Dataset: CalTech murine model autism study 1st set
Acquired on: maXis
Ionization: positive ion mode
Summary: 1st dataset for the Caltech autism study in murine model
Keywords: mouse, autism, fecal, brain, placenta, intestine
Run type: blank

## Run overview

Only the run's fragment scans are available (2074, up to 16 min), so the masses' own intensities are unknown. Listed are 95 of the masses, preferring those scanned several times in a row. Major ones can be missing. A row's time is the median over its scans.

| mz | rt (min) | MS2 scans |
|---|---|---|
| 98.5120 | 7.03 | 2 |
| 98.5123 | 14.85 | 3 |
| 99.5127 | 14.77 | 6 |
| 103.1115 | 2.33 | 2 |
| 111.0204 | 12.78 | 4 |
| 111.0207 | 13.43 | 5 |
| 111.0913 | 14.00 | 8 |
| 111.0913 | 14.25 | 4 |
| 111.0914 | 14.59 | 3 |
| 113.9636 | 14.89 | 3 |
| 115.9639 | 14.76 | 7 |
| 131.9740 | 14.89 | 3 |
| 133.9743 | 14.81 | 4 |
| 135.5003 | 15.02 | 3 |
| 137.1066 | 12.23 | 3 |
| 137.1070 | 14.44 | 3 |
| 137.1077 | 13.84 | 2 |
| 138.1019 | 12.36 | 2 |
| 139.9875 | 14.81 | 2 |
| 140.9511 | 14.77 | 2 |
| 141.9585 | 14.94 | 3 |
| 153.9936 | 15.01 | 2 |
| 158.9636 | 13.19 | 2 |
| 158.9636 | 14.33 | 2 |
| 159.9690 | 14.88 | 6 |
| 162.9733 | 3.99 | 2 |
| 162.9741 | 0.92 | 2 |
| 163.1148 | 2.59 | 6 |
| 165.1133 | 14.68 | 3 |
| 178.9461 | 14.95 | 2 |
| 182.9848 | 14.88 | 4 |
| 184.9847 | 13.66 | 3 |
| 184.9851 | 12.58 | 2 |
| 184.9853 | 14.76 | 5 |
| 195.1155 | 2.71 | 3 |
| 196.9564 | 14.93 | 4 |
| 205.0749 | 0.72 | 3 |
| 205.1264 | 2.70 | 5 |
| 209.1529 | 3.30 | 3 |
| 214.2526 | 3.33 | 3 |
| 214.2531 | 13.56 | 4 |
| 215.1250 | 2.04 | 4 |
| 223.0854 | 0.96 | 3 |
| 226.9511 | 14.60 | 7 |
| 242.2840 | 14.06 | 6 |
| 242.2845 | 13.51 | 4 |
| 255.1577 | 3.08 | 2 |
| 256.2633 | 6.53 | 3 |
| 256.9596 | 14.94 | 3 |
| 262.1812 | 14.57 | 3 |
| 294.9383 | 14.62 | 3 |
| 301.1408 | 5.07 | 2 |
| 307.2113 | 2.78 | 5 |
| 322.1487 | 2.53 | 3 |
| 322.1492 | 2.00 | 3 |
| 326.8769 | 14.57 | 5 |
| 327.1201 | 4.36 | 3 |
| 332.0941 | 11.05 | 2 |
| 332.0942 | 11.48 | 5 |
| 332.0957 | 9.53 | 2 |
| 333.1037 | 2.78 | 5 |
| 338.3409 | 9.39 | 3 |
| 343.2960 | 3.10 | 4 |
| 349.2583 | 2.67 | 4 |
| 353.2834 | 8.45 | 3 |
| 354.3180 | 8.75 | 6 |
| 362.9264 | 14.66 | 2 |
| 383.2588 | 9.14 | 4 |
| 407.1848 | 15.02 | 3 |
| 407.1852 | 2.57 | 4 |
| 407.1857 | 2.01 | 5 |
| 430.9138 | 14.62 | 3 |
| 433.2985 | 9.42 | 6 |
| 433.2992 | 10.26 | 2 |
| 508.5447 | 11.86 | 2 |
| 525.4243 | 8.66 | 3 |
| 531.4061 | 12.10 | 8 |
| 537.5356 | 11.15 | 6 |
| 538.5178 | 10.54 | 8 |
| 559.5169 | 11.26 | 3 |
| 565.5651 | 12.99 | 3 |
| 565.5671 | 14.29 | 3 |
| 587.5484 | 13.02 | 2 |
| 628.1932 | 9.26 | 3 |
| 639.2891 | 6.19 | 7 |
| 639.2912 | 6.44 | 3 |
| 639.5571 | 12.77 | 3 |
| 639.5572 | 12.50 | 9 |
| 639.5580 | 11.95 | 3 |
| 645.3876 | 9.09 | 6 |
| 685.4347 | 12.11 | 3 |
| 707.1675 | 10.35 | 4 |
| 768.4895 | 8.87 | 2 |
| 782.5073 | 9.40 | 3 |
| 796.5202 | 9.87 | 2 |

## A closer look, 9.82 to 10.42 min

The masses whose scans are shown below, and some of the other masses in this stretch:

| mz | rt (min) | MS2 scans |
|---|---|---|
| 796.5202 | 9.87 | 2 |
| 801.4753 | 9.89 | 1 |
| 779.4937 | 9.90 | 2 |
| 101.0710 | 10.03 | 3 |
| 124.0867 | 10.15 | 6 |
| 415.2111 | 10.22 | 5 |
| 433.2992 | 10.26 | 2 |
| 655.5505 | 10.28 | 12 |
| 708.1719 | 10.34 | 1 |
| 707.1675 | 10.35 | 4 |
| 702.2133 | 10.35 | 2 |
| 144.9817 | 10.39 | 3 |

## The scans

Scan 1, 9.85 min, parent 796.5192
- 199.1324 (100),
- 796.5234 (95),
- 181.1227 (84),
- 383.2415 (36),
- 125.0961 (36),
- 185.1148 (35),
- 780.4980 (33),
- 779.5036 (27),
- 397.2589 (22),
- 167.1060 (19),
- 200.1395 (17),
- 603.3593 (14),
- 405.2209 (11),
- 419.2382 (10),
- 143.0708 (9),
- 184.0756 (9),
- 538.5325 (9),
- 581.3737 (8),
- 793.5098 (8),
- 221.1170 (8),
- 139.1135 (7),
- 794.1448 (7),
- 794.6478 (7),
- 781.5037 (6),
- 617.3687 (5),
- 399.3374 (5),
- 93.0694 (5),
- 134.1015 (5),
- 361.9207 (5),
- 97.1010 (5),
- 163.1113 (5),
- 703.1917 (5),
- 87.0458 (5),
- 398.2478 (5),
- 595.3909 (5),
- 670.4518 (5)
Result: Ion formula probably C43H74NO12+. This ion alone may not settle the call. (p = 0.89).
Peak formulas, by exact mass: 93.0694: C7H9+; 97.1010: C7H13+; 125.0961: C8H13O+; 143.0708: C7H11O3+; 163.1113: C11H15O+; 167.1060: C10H15O2+; 181.1227: C11H17O2+; 184.0756: C12H10NO+; 199.1324: C11H19O3+; 221.1170: C13H17O3+; 383.2415: C21H35O6+; 397.2589: C22H37O6+; 398.2478: C28H32NO+; 405.2209: C30H29O+; 538.5325: C38H68N+; 603.3593: C30H53NO11+•; 670.4518: C36H64NO10+ loss of C7H10O2; 780.4980: C43H72O12+•; 796.5234: C43H74NO12+ precursor

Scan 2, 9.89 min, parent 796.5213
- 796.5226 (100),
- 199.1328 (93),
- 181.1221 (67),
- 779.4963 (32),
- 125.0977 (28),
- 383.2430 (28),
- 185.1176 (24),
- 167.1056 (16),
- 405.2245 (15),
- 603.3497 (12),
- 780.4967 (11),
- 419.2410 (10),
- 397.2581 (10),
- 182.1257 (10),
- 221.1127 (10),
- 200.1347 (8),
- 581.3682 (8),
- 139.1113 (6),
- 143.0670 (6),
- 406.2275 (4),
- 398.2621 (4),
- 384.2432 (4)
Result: Ion C43H74NO12+, likely [M+NH4]+ of C43H70O12; structure open. This ion alone may not settle the call. (p = 0.87).
Peak formulas, by exact mass: 139.1113: C9H15O+; 167.1056: C10H15O2+; 181.1221: C11H17O2+; 185.1176: C10H17O3+; 199.1328: C11H19O3+; 383.2430: C21H35O6+; 397.2581: C22H37O6+; 405.2245: C23H33O6+; 419.2410: C24H35O6+; 581.3682: C32H53O9+; 779.4963: C43H71O12+ loss of NH3; 796.5226: C43H74NO12+ precursor

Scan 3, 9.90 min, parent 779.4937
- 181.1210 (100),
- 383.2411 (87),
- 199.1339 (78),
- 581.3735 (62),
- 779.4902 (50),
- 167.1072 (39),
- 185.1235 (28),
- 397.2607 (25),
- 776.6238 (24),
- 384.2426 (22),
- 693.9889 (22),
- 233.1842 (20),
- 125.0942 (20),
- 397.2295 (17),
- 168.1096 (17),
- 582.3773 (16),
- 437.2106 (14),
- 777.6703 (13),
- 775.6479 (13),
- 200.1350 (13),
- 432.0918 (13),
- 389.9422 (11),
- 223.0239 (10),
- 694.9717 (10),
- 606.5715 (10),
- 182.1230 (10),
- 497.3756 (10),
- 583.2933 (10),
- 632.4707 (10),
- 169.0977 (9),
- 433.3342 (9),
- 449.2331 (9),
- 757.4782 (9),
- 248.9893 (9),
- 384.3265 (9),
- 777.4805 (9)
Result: Appears at about the same time as scan 2, and together they fit one molecule, C43H70O12, as [M+NH4]+ there and [M+H]+ here. That would make the ion C43H71O12+.

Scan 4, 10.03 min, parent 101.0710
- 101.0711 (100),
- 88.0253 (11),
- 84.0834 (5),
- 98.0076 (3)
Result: Ion formula probably C4H9N2O+. A better scan would help confirm this.

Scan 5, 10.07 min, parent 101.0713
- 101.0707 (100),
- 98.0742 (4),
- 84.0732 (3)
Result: Ion formula probably C4H9N2O+. A better scan would help confirm this.

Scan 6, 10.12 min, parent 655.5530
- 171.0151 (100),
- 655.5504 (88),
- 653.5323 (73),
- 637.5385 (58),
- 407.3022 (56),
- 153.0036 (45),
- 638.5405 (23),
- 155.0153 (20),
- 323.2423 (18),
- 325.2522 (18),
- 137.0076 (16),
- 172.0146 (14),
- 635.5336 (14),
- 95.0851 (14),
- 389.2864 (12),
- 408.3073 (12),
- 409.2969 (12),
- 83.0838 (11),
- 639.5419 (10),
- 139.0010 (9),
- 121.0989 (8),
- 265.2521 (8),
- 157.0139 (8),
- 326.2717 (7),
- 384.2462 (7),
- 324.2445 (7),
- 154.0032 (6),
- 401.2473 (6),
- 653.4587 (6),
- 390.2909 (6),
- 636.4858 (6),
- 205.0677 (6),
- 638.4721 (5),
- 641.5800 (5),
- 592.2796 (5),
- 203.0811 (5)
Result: Losses from the precursor: H2O to 637.5385. Fragments with one fitting formula: 95.0851 C7H11+.

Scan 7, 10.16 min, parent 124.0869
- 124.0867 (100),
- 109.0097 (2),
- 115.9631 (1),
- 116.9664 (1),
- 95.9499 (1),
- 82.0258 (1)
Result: Ion formula probably C6H10N3+. A better scan would help confirm this.

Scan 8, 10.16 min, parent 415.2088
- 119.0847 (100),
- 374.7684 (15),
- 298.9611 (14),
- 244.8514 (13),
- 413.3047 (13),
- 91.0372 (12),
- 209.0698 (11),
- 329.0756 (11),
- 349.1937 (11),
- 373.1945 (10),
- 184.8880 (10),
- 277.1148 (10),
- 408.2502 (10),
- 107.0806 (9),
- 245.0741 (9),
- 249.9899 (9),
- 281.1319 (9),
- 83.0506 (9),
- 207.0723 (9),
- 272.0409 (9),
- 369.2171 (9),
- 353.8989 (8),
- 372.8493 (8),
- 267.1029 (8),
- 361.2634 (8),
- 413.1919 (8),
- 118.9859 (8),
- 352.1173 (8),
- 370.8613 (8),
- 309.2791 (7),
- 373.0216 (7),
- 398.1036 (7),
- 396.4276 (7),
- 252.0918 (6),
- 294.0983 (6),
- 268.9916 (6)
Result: Ion formula probably C22H32NaO6+. (p = 0.66).
Peak formulas, by exact mass: 119.0847: C9H11+; 373.1945: C20H30NaO5+ loss of C2H2O

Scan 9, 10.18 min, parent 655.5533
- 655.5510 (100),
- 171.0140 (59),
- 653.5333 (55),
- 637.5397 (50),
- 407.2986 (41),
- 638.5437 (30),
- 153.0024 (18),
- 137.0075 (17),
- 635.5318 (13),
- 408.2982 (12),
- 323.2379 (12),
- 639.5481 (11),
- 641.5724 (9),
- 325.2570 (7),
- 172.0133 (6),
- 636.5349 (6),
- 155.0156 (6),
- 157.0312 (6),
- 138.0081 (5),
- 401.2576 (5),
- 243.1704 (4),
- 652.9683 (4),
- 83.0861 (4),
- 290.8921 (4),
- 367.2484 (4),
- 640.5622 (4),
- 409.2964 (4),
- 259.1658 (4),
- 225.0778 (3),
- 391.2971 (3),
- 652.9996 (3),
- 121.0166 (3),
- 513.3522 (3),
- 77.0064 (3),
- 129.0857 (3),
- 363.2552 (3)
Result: Losses from the precursor: H2O to 637.5397. Fragments with one fitting formula: 83.0861 C6H11+.

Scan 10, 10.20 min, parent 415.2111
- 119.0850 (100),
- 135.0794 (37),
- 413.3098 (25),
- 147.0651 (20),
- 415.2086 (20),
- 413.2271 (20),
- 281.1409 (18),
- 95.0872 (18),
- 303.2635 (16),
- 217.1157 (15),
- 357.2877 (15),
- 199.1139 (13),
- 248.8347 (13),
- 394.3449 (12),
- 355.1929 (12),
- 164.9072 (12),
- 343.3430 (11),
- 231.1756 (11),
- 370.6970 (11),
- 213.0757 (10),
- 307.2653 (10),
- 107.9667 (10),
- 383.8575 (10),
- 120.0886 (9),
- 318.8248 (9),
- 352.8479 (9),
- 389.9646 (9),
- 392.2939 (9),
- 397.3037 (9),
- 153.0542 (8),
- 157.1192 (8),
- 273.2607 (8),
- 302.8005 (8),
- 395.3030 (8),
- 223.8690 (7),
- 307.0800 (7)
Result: Ion formula probably C24H31O6+.

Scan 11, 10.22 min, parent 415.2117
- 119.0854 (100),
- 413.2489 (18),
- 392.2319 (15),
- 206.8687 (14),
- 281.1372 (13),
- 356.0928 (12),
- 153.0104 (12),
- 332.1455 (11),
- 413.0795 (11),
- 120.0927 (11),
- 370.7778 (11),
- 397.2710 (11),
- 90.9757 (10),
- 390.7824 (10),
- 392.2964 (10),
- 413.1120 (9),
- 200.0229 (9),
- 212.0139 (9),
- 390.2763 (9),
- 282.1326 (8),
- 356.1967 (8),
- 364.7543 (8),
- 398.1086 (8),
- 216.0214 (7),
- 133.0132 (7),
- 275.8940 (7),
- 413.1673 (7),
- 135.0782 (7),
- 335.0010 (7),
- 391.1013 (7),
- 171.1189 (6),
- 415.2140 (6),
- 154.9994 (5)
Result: Ion C24H31O6+, likely [M+H]+ of C24H30O6; structure open.

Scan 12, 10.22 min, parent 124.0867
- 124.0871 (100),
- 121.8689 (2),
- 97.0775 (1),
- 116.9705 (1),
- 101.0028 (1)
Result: Ion C6H10N3+, likely [M+H]+ of C6H9N3; structure open.

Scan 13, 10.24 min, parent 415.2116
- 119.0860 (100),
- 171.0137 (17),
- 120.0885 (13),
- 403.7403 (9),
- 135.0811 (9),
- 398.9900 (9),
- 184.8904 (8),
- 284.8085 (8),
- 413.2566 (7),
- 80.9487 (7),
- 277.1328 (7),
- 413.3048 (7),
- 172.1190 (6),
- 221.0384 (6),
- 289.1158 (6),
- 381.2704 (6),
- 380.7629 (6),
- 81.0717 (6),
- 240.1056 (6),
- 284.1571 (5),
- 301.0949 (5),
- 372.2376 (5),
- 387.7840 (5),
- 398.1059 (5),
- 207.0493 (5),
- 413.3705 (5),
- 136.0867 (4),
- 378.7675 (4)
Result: Ion C24H31O6+, likely [M+H]+ of C24H30O6; structure open. (p = 0.80).
Peak formulas, by exact mass: 119.0860: C9H11+; 135.0811: C9H11O+
Ranked candidates for C24H30O6 [M+H]+: Austinoneol, C=C1C2(C)CC3=C(C)C4(C=CC(=O)OC4(C)C)CCC3(C)C1(C(=O)OC)C(=O)C2O (0.15); other (0.85)

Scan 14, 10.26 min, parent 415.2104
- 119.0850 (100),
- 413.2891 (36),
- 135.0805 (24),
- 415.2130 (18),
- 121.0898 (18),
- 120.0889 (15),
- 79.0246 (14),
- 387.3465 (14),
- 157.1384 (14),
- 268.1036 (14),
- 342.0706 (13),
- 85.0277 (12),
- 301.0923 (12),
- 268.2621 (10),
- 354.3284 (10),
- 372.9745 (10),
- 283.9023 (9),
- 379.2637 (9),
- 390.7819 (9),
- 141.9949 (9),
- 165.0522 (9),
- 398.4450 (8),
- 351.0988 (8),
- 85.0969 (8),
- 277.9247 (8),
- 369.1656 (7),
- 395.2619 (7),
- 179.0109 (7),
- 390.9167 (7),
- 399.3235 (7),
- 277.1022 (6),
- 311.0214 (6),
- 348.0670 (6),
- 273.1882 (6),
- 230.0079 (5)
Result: Ion C24H31O6+, likely [M+H]+ of C24H30O6; structure open.

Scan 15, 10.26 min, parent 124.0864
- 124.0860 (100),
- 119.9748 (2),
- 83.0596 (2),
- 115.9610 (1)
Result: Ion formula probably C6H10N3+.

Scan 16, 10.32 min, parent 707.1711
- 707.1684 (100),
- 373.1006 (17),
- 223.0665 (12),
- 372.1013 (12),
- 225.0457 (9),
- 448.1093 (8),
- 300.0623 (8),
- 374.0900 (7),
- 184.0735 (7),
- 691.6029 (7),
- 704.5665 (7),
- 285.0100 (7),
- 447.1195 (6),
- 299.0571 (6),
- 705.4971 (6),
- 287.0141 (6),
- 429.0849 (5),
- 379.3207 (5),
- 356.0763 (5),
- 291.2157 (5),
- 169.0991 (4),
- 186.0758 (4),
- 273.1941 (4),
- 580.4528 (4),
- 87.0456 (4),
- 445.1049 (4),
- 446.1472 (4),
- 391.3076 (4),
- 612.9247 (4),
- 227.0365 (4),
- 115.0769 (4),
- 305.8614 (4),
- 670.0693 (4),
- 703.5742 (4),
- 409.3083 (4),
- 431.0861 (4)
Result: Candidate ion formulas, none certain: C22H35N4O22+ 0.08.

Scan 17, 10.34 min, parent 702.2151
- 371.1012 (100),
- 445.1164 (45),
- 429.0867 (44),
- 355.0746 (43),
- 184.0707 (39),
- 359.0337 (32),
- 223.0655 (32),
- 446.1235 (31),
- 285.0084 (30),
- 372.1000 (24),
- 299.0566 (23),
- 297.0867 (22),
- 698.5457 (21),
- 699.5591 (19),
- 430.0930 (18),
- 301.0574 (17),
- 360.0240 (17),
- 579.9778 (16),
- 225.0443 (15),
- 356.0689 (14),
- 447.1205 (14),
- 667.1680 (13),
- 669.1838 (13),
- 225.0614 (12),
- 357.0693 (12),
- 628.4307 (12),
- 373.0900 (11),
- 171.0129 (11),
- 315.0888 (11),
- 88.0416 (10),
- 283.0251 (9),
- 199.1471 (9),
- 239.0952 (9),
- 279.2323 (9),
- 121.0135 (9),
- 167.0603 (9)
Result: Likely siloxane background ion. A better scan would help confirm this. (p = 0.93)

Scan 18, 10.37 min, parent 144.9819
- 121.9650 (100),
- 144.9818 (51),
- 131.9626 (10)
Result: Likely inorganic or metal-containing ion. (p = 0.80)

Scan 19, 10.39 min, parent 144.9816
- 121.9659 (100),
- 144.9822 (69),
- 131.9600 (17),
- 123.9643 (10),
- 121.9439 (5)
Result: Likely inorganic or metal-containing ion. (p = 0.80)

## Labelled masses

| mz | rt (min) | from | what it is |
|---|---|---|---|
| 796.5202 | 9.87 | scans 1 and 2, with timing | probably [M+NH4]+ of the molecule that gives 779.4937 (C43H70O12) |
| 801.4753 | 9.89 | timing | probably [M+Na]+ of the molecule that gives 779.4937 (C43H70O12) |
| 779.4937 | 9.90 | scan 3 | probably C43H70O12 [M+H]+ |
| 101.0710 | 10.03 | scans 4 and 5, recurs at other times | tentatively C4H9N2O+ (perhaps background, or a peak's tail) |
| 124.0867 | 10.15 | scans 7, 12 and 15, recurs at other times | probably C6H9N3 [M+H]+ (perhaps background, or a peak's tail) |
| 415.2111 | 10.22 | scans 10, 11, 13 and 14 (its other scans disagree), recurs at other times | probably C24H30O6 [M+H]+ (perhaps background, or a peak's tail) |
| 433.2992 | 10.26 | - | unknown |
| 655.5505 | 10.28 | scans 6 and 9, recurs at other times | unknown (perhaps background, or a peak's tail) |
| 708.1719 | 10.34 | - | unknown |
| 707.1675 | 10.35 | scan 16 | unknown |
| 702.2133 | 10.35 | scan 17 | probably a siloxane background ion |
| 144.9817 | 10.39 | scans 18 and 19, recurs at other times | probably an inorganic or metal-containing ion (perhaps background, or a peak's tail) |

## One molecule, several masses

- At 9.90 min, 3 masses probably come from one molecule, C43H70O12: 779.4937 [M+H]+, 801.4753 [M+Na]+ and 796.5202 [M+NH4]+.